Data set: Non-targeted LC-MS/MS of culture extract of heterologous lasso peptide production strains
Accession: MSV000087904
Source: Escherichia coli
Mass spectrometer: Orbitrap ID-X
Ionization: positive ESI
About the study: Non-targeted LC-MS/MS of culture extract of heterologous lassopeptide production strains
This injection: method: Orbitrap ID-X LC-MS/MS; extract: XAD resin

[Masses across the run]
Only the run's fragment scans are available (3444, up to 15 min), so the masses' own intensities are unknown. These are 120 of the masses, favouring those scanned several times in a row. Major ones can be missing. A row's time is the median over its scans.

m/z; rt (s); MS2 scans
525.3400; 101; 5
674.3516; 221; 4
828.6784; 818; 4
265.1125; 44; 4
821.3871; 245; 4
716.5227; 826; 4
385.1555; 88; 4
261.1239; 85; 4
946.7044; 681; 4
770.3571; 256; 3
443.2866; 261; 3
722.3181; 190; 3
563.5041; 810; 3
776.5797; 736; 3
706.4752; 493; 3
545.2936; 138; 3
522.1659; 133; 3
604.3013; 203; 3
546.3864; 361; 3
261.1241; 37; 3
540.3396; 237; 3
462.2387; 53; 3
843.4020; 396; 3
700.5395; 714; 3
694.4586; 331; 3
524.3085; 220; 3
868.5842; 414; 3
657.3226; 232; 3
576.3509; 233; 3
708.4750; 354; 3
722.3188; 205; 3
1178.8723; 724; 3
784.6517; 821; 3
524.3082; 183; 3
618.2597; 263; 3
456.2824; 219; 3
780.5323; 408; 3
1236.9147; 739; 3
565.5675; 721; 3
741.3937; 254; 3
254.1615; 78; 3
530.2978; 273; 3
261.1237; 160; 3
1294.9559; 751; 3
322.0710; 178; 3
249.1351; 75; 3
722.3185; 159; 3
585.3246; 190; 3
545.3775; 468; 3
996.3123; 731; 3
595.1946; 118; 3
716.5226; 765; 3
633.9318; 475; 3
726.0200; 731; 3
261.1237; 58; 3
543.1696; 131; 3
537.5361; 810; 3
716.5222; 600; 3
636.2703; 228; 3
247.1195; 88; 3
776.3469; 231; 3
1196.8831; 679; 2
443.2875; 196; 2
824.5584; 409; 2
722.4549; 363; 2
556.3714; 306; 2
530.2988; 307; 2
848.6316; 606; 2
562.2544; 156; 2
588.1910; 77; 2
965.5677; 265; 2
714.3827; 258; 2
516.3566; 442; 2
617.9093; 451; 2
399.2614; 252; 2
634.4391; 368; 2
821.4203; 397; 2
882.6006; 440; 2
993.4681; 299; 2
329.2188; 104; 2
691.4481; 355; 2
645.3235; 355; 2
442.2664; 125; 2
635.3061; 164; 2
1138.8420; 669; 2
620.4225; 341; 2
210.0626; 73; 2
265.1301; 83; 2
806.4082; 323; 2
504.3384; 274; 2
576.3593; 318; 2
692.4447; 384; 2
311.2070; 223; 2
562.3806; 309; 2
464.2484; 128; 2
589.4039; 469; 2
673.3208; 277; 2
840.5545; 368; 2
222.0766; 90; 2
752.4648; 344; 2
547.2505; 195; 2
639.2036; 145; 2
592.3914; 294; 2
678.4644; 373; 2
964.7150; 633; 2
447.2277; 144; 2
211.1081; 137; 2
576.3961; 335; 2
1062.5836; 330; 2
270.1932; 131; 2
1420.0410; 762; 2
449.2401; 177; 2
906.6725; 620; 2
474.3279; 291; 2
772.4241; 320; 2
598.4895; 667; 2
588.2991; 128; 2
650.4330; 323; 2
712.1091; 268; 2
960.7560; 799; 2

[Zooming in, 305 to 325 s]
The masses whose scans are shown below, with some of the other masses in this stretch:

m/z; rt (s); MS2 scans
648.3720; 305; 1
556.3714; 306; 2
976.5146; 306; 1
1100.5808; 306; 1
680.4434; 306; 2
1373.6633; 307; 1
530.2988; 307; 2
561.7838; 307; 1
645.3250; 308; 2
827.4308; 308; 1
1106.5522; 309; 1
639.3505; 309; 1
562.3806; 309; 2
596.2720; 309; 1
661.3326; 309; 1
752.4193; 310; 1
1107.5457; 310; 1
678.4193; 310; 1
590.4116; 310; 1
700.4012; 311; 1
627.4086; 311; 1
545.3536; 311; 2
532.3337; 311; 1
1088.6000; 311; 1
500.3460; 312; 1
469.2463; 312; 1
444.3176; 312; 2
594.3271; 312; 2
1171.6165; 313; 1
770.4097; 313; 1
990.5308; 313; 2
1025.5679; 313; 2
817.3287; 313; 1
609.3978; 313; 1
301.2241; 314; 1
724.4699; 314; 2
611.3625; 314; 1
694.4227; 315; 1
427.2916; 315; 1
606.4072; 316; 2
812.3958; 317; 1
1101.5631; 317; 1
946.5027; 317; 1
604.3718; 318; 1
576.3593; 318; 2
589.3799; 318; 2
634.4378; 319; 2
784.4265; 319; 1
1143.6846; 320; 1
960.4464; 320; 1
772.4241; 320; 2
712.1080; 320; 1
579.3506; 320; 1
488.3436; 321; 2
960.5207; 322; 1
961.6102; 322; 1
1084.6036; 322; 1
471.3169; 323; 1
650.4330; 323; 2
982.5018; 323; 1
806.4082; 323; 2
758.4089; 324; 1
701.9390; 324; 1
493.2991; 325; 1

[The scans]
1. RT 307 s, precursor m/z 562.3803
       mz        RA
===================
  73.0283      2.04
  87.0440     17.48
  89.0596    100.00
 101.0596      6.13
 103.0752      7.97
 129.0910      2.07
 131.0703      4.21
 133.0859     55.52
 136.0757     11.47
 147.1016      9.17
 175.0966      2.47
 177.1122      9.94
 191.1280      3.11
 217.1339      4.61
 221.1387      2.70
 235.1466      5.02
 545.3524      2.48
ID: Ion C25H56NO12+, likely [M+NH4]+ of C25H52O12; structure open. Confidence 0.96.
Structure candidates for C25H52O12 [M+NH4]+, most likely first:
CC(C)OCCOCCOCCOCCOCCOCCOCCOCCOCCOCCOCCO (0.06)
CCOCCOCCOCCOCCOCCOCCOCCOCCOCCOCCOCCOC (0.05)
CC(COCCOCCOCCOCCOCCO)OCC(C)OCC(C)OCCOCCOCCO (in silico) (0.04)
other (0.85)
Peak assignments:
87.0440 = C4H7O2+
89.0596 = C4H9O2+
101.0596 = C5H9O2+
103.0752 = C5H11O2+
131.0703 = C6H11O3+
147.1016 = C7H15O3+
177.1122 = C8H17O4+

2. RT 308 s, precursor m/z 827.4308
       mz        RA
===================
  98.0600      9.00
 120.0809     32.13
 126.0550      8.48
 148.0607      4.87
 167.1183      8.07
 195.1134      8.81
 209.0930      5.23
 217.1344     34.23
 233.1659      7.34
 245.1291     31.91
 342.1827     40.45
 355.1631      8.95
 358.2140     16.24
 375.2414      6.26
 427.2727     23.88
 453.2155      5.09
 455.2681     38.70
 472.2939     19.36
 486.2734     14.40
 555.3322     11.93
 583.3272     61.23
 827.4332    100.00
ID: Ion C40H59N8O11+, likely [M+H]+ of C40H58N8O11; structure open. Confidence 0.91.
Peak assignments:
98.0600 = C5H8NO+
120.0809 = C8H10N+
126.0550 = C6H8NO2+
148.0607 = C5H10NO4+
167.1183 = C9H15N2O+
195.1134 = C10H15N2O2+
209.0930 = C10H13N2O3+
217.1344 = C13H17N2O+
233.1659 = C14H21N2O+
245.1291 = C14H17N2O2+
355.1631 = C16H19N8O2+
827.4332 = C40H59N8O11+ (precursor)

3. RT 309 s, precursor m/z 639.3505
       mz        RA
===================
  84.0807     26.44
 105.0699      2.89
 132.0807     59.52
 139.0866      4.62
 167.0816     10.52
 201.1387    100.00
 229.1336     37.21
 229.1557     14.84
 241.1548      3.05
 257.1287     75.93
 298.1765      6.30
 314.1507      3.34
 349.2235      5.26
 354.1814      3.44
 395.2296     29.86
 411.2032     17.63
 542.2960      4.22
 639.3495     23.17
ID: Ion C33H47N6O7+, likely [M+H]+ of C33H46N6O7; structure open. Confidence 0.97.
Peak assignments:
84.0807 = C5H10N+
132.0807 = C9H10N+
139.0866 = C7H11N2O+
167.0816 = C8H11N2O2+
201.1387 = C13H17N2+
229.1336 = C14H17N2O+
229.1557 = C11H21N2O3+
257.1287 = C15H17N2O2+
298.1765 = C14H24N3O4+
395.2296 = C19H31N4O5+
411.2032 = C22H27N4O4+
542.2960 = C28H40N5O6+
639.3495 = C33H47N6O7+ (precursor)

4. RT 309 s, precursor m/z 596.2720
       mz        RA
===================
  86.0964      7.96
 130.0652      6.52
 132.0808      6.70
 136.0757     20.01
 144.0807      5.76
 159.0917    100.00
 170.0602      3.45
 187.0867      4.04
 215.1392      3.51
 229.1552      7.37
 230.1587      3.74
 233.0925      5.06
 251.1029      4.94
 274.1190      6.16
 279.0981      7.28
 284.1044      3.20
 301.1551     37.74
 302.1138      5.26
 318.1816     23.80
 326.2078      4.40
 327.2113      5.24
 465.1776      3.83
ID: Ion C30H38N5O8+, likely [M+H]+ of C30H37N5O8; structure open. Confidence 0.98.
Peak assignments:
86.0964 = C5H12N+
130.0652 = C9H8N+
132.0808 = C9H10N+
136.0757 = C8H10NO+
144.0807 = C10H10N+
159.0917 = C10H11N2+
187.0867 = C11H11N2O+
229.1552 = C11H21N2O3+
233.0925 = C12H13N2O3+
251.1029 = C12H15N2O4+
274.1190 = C14H16N3O3+
279.0981 = C13H15N2O5+
301.1551 = C17H21N2O3+
302.1138 = C15H16N3O4+
318.1816 = C17H24N3O3+
326.2078 = C16H28N3O4+

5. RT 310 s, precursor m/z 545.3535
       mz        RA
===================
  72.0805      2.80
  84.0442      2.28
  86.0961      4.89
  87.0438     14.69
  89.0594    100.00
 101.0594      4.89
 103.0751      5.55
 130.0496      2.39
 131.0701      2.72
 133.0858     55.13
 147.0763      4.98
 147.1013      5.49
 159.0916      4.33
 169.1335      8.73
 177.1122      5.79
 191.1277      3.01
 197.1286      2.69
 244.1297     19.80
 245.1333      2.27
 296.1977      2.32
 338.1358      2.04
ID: Elutes with scan 1, and together they fit one molecule, C25H52O12, as [M+NH4]+ there and [M+H]+ here. So this ion is probably C25H53O12+.
Peak assignments:
87.0438 = C4H7O2+
89.0594 = C4H9O2+
101.0594 = C5H9O2+
103.0751 = C5H11O2+
147.1013 = C7H15O3+
177.1122 = C8H17O4+

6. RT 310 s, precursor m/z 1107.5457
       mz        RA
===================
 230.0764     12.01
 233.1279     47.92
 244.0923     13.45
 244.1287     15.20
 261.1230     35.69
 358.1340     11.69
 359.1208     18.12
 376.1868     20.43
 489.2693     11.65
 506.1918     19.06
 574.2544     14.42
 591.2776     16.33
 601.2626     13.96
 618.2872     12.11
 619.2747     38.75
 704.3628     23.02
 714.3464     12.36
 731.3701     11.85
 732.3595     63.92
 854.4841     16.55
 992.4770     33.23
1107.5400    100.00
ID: Best ion formula, uncertain: C53H75N10O16+. Confidence 0.69.
Peak assignments:
230.0764 = C8H12N3O5+
233.1279 = C13H17N2O2+
244.0923 = C9H14N3O5+
244.1287 = C10H18N3O4+
261.1230 = C14H17N2O3+
1107.5400 = C53H75N10O16+ (precursor)

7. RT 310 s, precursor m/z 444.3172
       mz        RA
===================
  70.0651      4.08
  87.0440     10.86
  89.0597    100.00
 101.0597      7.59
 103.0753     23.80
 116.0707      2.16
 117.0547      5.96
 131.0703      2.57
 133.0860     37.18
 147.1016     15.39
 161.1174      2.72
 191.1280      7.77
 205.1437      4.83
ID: Ion C20H46NO9+, likely [M+NH4]+ of C20H42O9; structure open. Confidence 0.93.
Peak assignments:
87.0440 = C4H7O2+
89.0597 = C4H9O2+
101.0597 = C5H9O2+
103.0753 = C5H11O2+
117.0547 = C5H9O3+
147.1016 = C7H15O3+
191.1280 = C9H19O4+
205.1437 = C10H21O4+

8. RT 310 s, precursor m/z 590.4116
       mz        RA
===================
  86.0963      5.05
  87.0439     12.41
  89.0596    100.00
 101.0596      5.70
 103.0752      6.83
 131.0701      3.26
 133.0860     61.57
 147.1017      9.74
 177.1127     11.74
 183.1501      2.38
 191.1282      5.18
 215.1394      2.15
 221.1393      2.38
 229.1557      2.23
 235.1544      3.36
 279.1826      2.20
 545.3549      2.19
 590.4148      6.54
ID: Ion C27H60NO12+, likely [M+NH4]+ of C27H56O12; structure open. Confidence 0.93.
Peak assignments:
87.0439 = C4H7O2+
89.0596 = C4H9O2+
101.0596 = C5H9O2+
103.0752 = C5H11O2+
147.1017 = C7H15O3+
177.1127 = C8H17O4+
191.1282 = C9H19O4+
590.4148 = C27H60NO12+ (precursor)

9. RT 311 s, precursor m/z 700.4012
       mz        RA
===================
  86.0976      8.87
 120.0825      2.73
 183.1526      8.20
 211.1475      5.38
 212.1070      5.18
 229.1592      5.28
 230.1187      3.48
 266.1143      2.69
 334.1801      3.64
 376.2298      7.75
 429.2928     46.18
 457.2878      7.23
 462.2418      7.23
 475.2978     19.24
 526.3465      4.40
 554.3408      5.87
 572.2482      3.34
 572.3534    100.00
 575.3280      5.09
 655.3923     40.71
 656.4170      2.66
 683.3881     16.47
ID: Formula only (level 4): C44H50FN5O2, [M+H]+.
Peak assignments:
211.1475 = C16H19+
212.1070 = C14H14NO+
429.2928 = C26H38FN2O2+
457.2878 = C35H37+
462.2418 = C32H32NO2+
572.3534 = C40H46NO2+

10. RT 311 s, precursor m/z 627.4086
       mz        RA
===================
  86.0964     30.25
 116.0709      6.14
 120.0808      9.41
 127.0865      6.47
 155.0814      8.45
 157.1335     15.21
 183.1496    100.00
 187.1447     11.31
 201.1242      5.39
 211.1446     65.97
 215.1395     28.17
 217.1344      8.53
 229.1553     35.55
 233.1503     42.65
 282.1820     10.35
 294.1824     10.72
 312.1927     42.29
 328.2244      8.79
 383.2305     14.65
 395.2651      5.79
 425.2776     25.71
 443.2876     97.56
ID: Ion C30H55N6O8+, likely [M+H]+ of C30H54N6O8; structure open. Confidence 0.99.
Peak assignments:
86.0964 = C5H12N+
116.0709 = C5H10NO2+
120.0808 = C8H10N+
127.0865 = C6H11N2O+
155.0814 = C7H11N2O2+
157.1335 = C8H17N2O+
183.1496 = C10H19N2O+
187.1447 = C9H19N2O2+
201.1242 = C9H17N2O3+
211.1446 = C11H19N2O2+
215.1395 = C10H19N2O3+
217.1344 = C13H17N2O+
229.1553 = C11H21N2O3+
282.1820 = C14H24N3O3+
312.1927 = C15H26N3O4+
443.2876 = C21H39N4O6+

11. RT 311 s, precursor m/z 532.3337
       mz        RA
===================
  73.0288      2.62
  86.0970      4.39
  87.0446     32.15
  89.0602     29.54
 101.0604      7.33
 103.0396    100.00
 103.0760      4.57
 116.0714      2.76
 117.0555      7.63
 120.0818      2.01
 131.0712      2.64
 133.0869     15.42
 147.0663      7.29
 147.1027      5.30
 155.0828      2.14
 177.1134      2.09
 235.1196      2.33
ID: Ion C23H50NO12+, likely [M+NH4]+ of C23H46O12; structure open. Confidence 0.98. Likely class: Carboxylic acids and derivatives.
Peak assignments:
87.0446 = C4H7O2+
89.0602 = C4H9O2+
101.0604 = C5H9O2+
103.0396 = C4H7O3+
103.0760 = C5H11O2+
117.0555 = C5H9O3+

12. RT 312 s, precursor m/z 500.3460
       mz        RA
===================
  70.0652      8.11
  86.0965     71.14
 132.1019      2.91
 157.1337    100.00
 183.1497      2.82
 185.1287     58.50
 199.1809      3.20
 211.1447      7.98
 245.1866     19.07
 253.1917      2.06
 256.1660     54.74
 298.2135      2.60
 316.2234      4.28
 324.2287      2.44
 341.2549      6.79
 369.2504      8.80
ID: Ion C24H46N5O6+, likely [M+H]+ of C24H45N5O6; structure open. Confidence 0.99.
Peak assignments:
70.0652 = C4H8N+
86.0965 = C5H12N+
157.1337 = C8H17N2O+
185.1287 = C9H17N2O2+
211.1447 = C11H19N2O2+
245.1866 = C12H25N2O3+
256.1660 = C12H22N3O3+
316.2234 = C15H30N3O4+
341.2549 = C17H33N4O3+
369.2504 = C18H33N4O4+

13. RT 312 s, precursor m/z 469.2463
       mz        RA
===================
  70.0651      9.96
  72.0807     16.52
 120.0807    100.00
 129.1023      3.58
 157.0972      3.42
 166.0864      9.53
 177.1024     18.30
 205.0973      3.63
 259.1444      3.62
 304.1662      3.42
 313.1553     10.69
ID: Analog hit: PheGlyGlyPhe | NC(Cc1ccccc1)C(=O)NCC(=O)NCC(=O)NC(Cc1ccccc1)C(=O)O | [M+H]+ | delta +42.0470 | +C3H6. Likely C25H32N4O5, observed as [M+H]+. Treat the relationship as a lead only.
Peak assignments:
120.0807 = C8H10N+
129.1023 = C6H13N2O+
157.0972 = C7H13N2O2+
166.0864 = C9H12NO2+
177.1024 = C10H13N2O+
205.0973 = C11H13N2O2+

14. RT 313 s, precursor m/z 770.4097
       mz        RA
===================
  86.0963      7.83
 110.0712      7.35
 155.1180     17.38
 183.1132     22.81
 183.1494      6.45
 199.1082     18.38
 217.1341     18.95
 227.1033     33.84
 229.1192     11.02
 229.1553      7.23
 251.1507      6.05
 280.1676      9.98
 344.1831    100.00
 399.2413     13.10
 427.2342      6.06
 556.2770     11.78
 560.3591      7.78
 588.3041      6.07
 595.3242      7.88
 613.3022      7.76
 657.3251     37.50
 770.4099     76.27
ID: Ion C38H56N7O10+, likely [M+H]+ of C38H55N7O10; structure open. Confidence 0.94.
Peak assignments:
86.0963 = C5H12N+
110.0712 = C5H8N3+
155.1180 = C8H15N2O+
183.1132 = C9H15N2O2+
183.1494 = C10H19N2O+
199.1082 = C9H15N2O3+
217.1341 = C13H17N2O+
229.1553 = C11H21N2O3+
251.1507 = C12H19N4O2+
556.2770 = C28H38N5O7+
770.4099 = C38H56N7O10+ (precursor)

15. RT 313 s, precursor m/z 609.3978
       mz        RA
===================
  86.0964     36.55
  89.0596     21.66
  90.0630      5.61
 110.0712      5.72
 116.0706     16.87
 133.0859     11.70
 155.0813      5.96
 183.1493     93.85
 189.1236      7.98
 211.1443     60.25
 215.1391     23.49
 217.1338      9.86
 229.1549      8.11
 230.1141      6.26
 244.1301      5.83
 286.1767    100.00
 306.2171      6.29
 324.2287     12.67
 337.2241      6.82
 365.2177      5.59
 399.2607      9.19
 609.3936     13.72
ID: Ion C30H53N6O7+, likely [M+H]+ of C30H52N6O7; structure open. Confidence 0.99.
Peak assignments:
86.0964 = C5H12N+
110.0712 = C5H8N3+
116.0706 = C5H10NO2+
155.0813 = C7H11N2O2+
183.1493 = C10H19N2O+
189.1236 = C8H17N2O3+
211.1443 = C11H19N2O2+
215.1391 = C10H19N2O3+
217.1338 = C13H17N2O+
229.1549 = C11H21N2O3+
230.1141 = C9H16N3O4+
244.1301 = C10H18N3O4+
286.1767 = C13H24N3O4+
306.2171 = C17H28N3O2+
324.2287 = C17H30N3O3+
337.2241 = C17H29N4O3+
365.2177 = C18H29N4O4+
399.2607 = C19H35N4O5+
609.3936 = C30H53N6O7+ (precursor)

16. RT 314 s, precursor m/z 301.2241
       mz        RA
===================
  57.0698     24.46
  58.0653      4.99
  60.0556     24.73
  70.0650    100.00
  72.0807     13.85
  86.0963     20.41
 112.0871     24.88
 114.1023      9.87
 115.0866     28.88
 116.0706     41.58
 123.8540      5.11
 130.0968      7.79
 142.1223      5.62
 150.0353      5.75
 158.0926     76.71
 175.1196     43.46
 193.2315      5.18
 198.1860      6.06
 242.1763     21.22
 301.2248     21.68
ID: Level 2: C14H28N4O3 | [M+H]+ | CCCCCCCC(=O)NC(CCCN=C(N)N)C(=O)O.
Peak assignments:
57.0698 = C4H9+ from *CCCC
70.0650 = C4H8N+
72.0807 = C4H10N+
112.0871 = C5H10N3+
114.1023 = C5H12N3+
115.0866 = C5H11N2O+
116.0706 = C5H10NO2+
130.0968 = C5H12N3O+
158.0926 = C6H12N3O2+ from *C(CCCN=C(N)N)C(=O)O
175.1196 = C6H15N4O2+ from *NC(CCCN=C(N)N)C(=O)O
198.1860 = C12H24NO+
242.1763 = C13H24NO3+ from *CCCC(NC(=O)CCCCCCC)C(=O)O
301.2248 = C14H29N4O3+ (precursor)

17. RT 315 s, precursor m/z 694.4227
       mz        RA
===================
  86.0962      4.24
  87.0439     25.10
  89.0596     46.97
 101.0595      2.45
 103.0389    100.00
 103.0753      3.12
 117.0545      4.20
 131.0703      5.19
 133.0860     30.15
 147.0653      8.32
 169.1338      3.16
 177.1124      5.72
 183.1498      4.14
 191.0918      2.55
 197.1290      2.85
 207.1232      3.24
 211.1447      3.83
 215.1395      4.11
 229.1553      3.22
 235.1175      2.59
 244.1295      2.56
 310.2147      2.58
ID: Ion C30H64NO16+, likely [M+NH4]+ of C30H60O16; structure open. Confidence 0.94.
Structure candidates for C30H60O16 [M+NH4]+, most likely first:
CCOC(=O)COCCOCCOCCOCCOCCOCCOCCOCCOCCOCCOCCOCCOCCO (in silico) (0.11)
COCCOCCOCCOCCOCCOCCOCCOCCOCCOCCOCCOCCOCCOCC(=O)OC (0.04)
other (0.85)
Peak assignments:
87.0439 = C4H7O2+
89.0596 = C4H9O2+
103.0389 = C4H7O3+
117.0545 = C5H9O3+
131.0703 = C6H11O3+
147.0653 = C6H11O4+
177.1124 = C8H17O4+

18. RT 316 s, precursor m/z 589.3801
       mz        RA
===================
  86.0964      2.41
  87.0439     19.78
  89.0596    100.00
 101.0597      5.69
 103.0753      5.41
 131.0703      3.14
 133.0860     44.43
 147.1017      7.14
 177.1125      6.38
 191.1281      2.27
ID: The ion is C27H57O13+. Confidence 0.91.
Peak assignments:
87.0439 = C4H7O2+
89.0596 = C4H9O2+
101.0597 = C5H9O2+
103.0753 = C5H11O2+
147.1017 = C7H15O3+
177.1125 = C8H17O4+

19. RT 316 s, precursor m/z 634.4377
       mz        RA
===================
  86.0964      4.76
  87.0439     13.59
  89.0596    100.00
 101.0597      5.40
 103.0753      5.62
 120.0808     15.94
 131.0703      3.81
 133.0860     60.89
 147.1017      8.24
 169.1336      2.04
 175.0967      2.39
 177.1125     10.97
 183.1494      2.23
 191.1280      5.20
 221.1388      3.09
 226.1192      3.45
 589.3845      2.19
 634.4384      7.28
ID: Ion C29H64NO13+, likely [M+NH4]+ of C29H60O13; structure open. Confidence 0.92.
Peak assignments:
87.0439 = C4H7O2+
89.0596 = C4H9O2+
101.0597 = C5H9O2+
103.0753 = C5H11O2+
147.1017 = C7H15O3+
177.1125 = C8H17O4+
191.1280 = C9H19O4+
634.4384 = C29H64NO13+ (precursor)

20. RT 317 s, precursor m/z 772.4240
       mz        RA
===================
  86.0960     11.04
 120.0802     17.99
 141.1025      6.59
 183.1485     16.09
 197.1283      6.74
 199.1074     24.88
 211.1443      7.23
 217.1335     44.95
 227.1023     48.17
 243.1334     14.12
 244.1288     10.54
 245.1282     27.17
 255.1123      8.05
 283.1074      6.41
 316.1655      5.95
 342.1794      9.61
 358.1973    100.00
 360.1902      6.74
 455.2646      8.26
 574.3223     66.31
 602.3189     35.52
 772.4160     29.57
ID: Ion C38H58N7O10+, likely [M+H]+ of C38H57N7O10; structure open. Confidence 0.89.
Peak assignments:
86.0960 = C5H12N+
120.0802 = C8H10N+
141.1025 = C7H13N2O+
183.1485 = C10H19N2O+
197.1283 = C10H17N2O2+
199.1074 = C9H15N2O3+
211.1443 = C11H19N2O2+
217.1335 = C13H17N2O+
227.1023 = C10H15N2O4+
243.1334 = C11H19N2O4+
244.1288 = C10H18N3O4+
245.1282 = C14H17N2O2+
255.1123 = C15H15N2O2+
283.1074 = C16H15N2O3+
316.1655 = C17H22N3O3+
602.3189 = C30H44N5O8+
772.4160 = C38H58N7O10+ (precursor)

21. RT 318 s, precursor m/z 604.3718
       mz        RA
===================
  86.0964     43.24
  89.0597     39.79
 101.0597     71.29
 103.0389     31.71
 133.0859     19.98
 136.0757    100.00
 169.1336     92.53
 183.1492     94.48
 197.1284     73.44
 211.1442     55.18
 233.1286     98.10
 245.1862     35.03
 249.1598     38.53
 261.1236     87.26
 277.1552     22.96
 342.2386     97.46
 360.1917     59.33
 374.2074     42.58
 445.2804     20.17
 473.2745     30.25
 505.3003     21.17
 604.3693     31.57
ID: Ion C31H50N5O7+, likely [M+H]+ of C31H49N5O7; structure open. Confidence 1.00.
Peak assignments:
86.0964 = C5H12N+
101.0597 = C5H9O2+
103.0389 = C4H7O3+
136.0757 = C8H10NO+
169.1336 = C9H17N2O+
183.1492 = C10H19N2O+
197.1284 = C10H17N2O2+
211.1442 = C11H19N2O2+
233.1286 = C13H17N2O2+
245.1862 = C12H25N2O3+
249.1598 = C14H21N2O2+
261.1236 = C14H17N2O3+
277.1552 = C15H21N2O3+
342.2386 = C17H32N3O4+
360.1917 = C19H26N3O4+
374.2074 = C20H28N3O4+
445.2804 = C24H37N4O4+
473.2745 = C25H37N4O5+
505.3003 = C26H41N4O6+
604.3693 = C31H50N5O7+ (precursor)

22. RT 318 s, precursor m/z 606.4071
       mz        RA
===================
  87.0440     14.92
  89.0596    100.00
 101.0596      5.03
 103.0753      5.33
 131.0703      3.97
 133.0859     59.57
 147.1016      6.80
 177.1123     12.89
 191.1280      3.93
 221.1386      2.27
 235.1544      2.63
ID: Ion C27H60NO13+, likely [M+NH4]+ of C27H56O13; structure open. Confidence 0.99.
Peak assignments:
87.0440 = C4H7O2+
89.0596 = C4H9O2+
101.0596 = C5H9O2+
103.0753 = C5H11O2+
147.1016 = C7H15O3+
177.1123 = C8H17O4+

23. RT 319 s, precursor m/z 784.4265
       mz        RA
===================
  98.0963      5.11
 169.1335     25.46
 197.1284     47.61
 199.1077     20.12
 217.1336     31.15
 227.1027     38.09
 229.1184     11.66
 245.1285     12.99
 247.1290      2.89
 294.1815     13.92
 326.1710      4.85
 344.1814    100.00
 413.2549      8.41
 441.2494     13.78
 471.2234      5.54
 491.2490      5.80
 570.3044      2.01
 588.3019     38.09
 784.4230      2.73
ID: Ion C39H58N7O10+, likely [M+H]+ of C39H57N7O10; structure open. Confidence 0.96.
Structure candidates for C39H57N7O10 [M+H]+, most likely first:
CC(C)C(NC(=O)C(CCC(=O)O)NC(=O)C1CCCN1C(=O)C(Cc1ccccc1)NC(=O)C1CCCN1C(=O)C(NC(=O)C1CCCN1)C(C)C)C(=O)O (in silico) (0.07)
CC(C)C(N)C(=O)N1CCCC1C(=O)N1CCCC1C(=O)NC(Cc1ccccc1)C(=O)N1CCCC1C(=O)NC(CCC(=O)O)C(=O)NC(C(=O)O)C(C)C (in silico) (0.04)
other (0.89)
Peak assignments:
98.0963 = C6H12N+
169.1335 = C9H17N2O+
197.1284 = C10H17N2O2+
199.1077 = C9H15N2O3+
217.1336 = C13H17N2O+
227.1027 = C10H15N2O4+
229.1184 = C10H17N2O4+
245.1285 = C14H17N2O2+
294.1815 = C15H24N3O3+
491.2490 = C24H35N4O7+
588.3019 = C29H42N5O8+
784.4230 = C39H58N7O10+ (precursor)

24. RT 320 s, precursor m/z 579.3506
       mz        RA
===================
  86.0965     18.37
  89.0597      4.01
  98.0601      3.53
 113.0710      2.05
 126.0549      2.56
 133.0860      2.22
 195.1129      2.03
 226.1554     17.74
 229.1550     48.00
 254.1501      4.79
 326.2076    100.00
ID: Ion C28H47N6O7+, likely [M+H]+ of C28H46N6O7; structure open. Confidence 0.97. Likely class: Polypeptides.
Peak assignments:
86.0965 = C5H12N+
226.1554 = C11H20N3O2+
229.1550 = C11H21N2O3+
254.1501 = C12H20N3O3+
326.2076 = C16H28N3O4+

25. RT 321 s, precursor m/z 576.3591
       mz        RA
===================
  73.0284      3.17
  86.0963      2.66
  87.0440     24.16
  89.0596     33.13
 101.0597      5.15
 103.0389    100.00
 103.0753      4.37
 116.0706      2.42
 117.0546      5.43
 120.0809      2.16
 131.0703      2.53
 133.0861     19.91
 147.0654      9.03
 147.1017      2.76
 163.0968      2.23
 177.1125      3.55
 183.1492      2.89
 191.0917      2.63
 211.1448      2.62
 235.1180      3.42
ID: Ion C25H54NO13+, likely [M+NH4]+ of C25H50O13; structure open. Confidence 0.99.
Peak assignments:
87.0440 = C4H7O2+
89.0596 = C4H9O2+
101.0597 = C5H9O2+
103.0389 = C4H7O3+
103.0753 = C5H11O2+
117.0546 = C5H9O3+
147.0654 = C6H11O4+

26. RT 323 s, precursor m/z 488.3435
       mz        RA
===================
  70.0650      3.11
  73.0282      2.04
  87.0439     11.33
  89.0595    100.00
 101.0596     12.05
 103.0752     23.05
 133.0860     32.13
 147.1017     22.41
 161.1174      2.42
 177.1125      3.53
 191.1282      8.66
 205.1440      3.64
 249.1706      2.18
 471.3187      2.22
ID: Ion C22H50NO10+, likely [M+NH4]+ of C22H46O10; structure open. Confidence 0.96. Likely class: Organooxygen compounds.
Structure candidates for C22H46O10 [M+NH4]+, most likely first:
CCCOCCOCCOCCOCCOCCOCCOCCOCCOCCOC (0.28)
COCCOCCOCCOCCOCCOCCOCCOCCOCCOC(C)C (0.11)
other (0.61)
Peak assignments:
87.0439 = C4H7O2+
89.0595 = C4H9O2+
101.0596 = C5H9O2+
103.0752 = C5H11O2+
147.1017 = C7H15O3+
191.1282 = C9H19O4+

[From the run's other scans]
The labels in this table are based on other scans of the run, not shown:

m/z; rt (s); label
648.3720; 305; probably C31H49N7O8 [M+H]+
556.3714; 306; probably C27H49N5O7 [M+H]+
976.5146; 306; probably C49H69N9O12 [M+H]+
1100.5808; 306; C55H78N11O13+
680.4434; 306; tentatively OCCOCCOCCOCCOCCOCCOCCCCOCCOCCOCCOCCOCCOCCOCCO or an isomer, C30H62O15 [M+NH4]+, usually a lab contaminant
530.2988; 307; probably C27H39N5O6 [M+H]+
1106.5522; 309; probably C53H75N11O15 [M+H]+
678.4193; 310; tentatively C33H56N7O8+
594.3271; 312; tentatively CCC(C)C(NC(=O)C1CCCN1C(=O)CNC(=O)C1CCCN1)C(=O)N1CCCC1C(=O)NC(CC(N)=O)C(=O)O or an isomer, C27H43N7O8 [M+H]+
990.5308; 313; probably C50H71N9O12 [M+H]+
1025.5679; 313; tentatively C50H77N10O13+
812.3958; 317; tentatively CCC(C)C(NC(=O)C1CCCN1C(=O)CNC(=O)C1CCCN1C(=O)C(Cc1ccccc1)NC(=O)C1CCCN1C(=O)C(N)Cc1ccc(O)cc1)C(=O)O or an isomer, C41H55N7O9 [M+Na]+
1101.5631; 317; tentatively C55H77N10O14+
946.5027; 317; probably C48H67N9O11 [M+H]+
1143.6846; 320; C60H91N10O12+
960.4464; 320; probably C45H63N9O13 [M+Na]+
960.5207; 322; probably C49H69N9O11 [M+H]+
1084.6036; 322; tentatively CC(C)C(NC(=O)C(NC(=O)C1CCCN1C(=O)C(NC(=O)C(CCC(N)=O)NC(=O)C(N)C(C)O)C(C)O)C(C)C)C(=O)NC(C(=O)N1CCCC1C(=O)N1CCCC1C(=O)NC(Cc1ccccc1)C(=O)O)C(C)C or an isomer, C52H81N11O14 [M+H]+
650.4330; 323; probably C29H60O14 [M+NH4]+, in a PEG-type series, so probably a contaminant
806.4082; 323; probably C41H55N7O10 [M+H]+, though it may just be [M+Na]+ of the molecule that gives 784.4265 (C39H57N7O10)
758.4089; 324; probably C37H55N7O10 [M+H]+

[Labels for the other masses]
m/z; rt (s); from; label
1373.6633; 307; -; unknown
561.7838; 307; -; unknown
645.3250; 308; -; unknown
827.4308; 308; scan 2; probably C40H58N8O11 [M+H]+
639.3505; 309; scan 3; probably C33H46N6O7 [M+H]+
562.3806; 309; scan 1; probably C25H52O12 [M+NH4]+, in a PEG-type series, so probably a contaminant
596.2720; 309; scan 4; probably C30H37N5O8 [M+H]+
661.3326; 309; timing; probably [M+Na]+ of the molecule that gives 639.3505 (C33H46N6O7)
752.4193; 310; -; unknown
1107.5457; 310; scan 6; tentatively C53H75N10O16+
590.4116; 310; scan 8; probably C27H56O12 [M+NH4]+
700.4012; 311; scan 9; probably C44H50FN5O2 [M+H]+
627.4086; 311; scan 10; probably C30H54N6O8 [M+H]+
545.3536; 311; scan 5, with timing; probably [M+H]+ of the molecule that gives 562.3806 (C25H52O12), in a PEG-type series, so probably a contaminant
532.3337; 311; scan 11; probably C23H46O12 [M+NH4]+
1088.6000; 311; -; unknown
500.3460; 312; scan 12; probably C24H45N5O6 [M+H]+
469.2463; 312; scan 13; probably C25H32N4O5 [M+H]+
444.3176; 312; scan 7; probably C20H42O9 [M+NH4]+, in a PEG-type series, so probably a contaminant
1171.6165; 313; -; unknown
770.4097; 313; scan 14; probably C38H55N7O10 [M+H]+
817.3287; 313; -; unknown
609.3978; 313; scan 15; probably C30H52N6O7 [M+H]+
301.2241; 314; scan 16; putatively CCCCCCCC(=O)NC(CCCN=C(N)N)C(=O)O, C14H28N4O3 [M+H]+
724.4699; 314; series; probably an ethoxylated polymer, in a series with steps of C2H4O
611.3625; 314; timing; probably [M+Na]+ of the molecule that gives 606.4072 (C27H56O13), in a PEG-type series, so probably a contaminant
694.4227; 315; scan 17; probably C30H60O16 [M+NH4]+
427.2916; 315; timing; probably [M+H]+ of the molecule that gives 444.3176 (C20H42O9), in a PEG-type series, so probably a contaminant
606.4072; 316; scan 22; probably C27H56O13 [M+NH4]+, in a PEG-type series, so probably a contaminant
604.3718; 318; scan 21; probably C31H49N5O7 [M+H]+
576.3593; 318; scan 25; probably C25H50O13 [M+NH4]+
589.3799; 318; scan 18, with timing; probably [M+H]+ of the molecule that gives 606.4072 (C27H56O13), in a PEG-type series, so probably a contaminant
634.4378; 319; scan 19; probably C29H60O13 [M+NH4]+
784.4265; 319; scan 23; probably C39H57N7O10 [M+H]+
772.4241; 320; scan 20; probably C38H57N7O10 [M+H]+
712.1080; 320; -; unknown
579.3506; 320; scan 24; probably C28H46N6O7 [M+H]+
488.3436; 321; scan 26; probably C22H46O10 [M+NH4]+, in a PEG-type series, so probably a contaminant
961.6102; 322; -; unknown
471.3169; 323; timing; probably [M+H]+ of the molecule that gives 488.3436 (C22H46O10), in a PEG-type series, so probably a contaminant
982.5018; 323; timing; probably [M+Na]+ of the molecule that gives 960.5207 (C49H69N9O11)
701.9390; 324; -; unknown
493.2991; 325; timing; probably [M+Na]+ of the molecule that gives 488.3436 (C22H46O10), in a PEG-type series, so probably a contaminant

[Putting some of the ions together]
- At 309 s, 2 masses probably come from one molecule, C33H46N6O7: 639.3505 [M+H]+ and 661.3326 [M+Na]+.
- At 309 s, 2 masses probably come from one molecule, C25H52O12, in a PEG-type series, so probably a contaminant: 562.3806 [M+NH4]+ and 545.3536 [M+H]+.
- At 312 s, 2 masses probably come from one molecule, C20H42O9, in a PEG-type series, so probably a contaminant: 444.3176 [M+NH4]+ and 427.2916 [M+H]+.
- At 316 s, 3 masses probably come from one molecule, C27H56O13, in a PEG-type series, so probably a contaminant: 606.4072 [M+NH4]+, 589.3799 [M+H]+ and 611.3625 [M+Na]+.
- At 321 s, 3 masses probably come from one molecule, C22H46O10, in a PEG-type series, so probably a contaminant: 488.3436 [M+NH4]+, 471.3169 [M+H]+ and 493.2991 [M+Na]+.
- At 322 s, 2 masses probably come from one molecule, C49H69N9O11: 960.5207 [M+H]+ and 982.5018 [M+Na]+.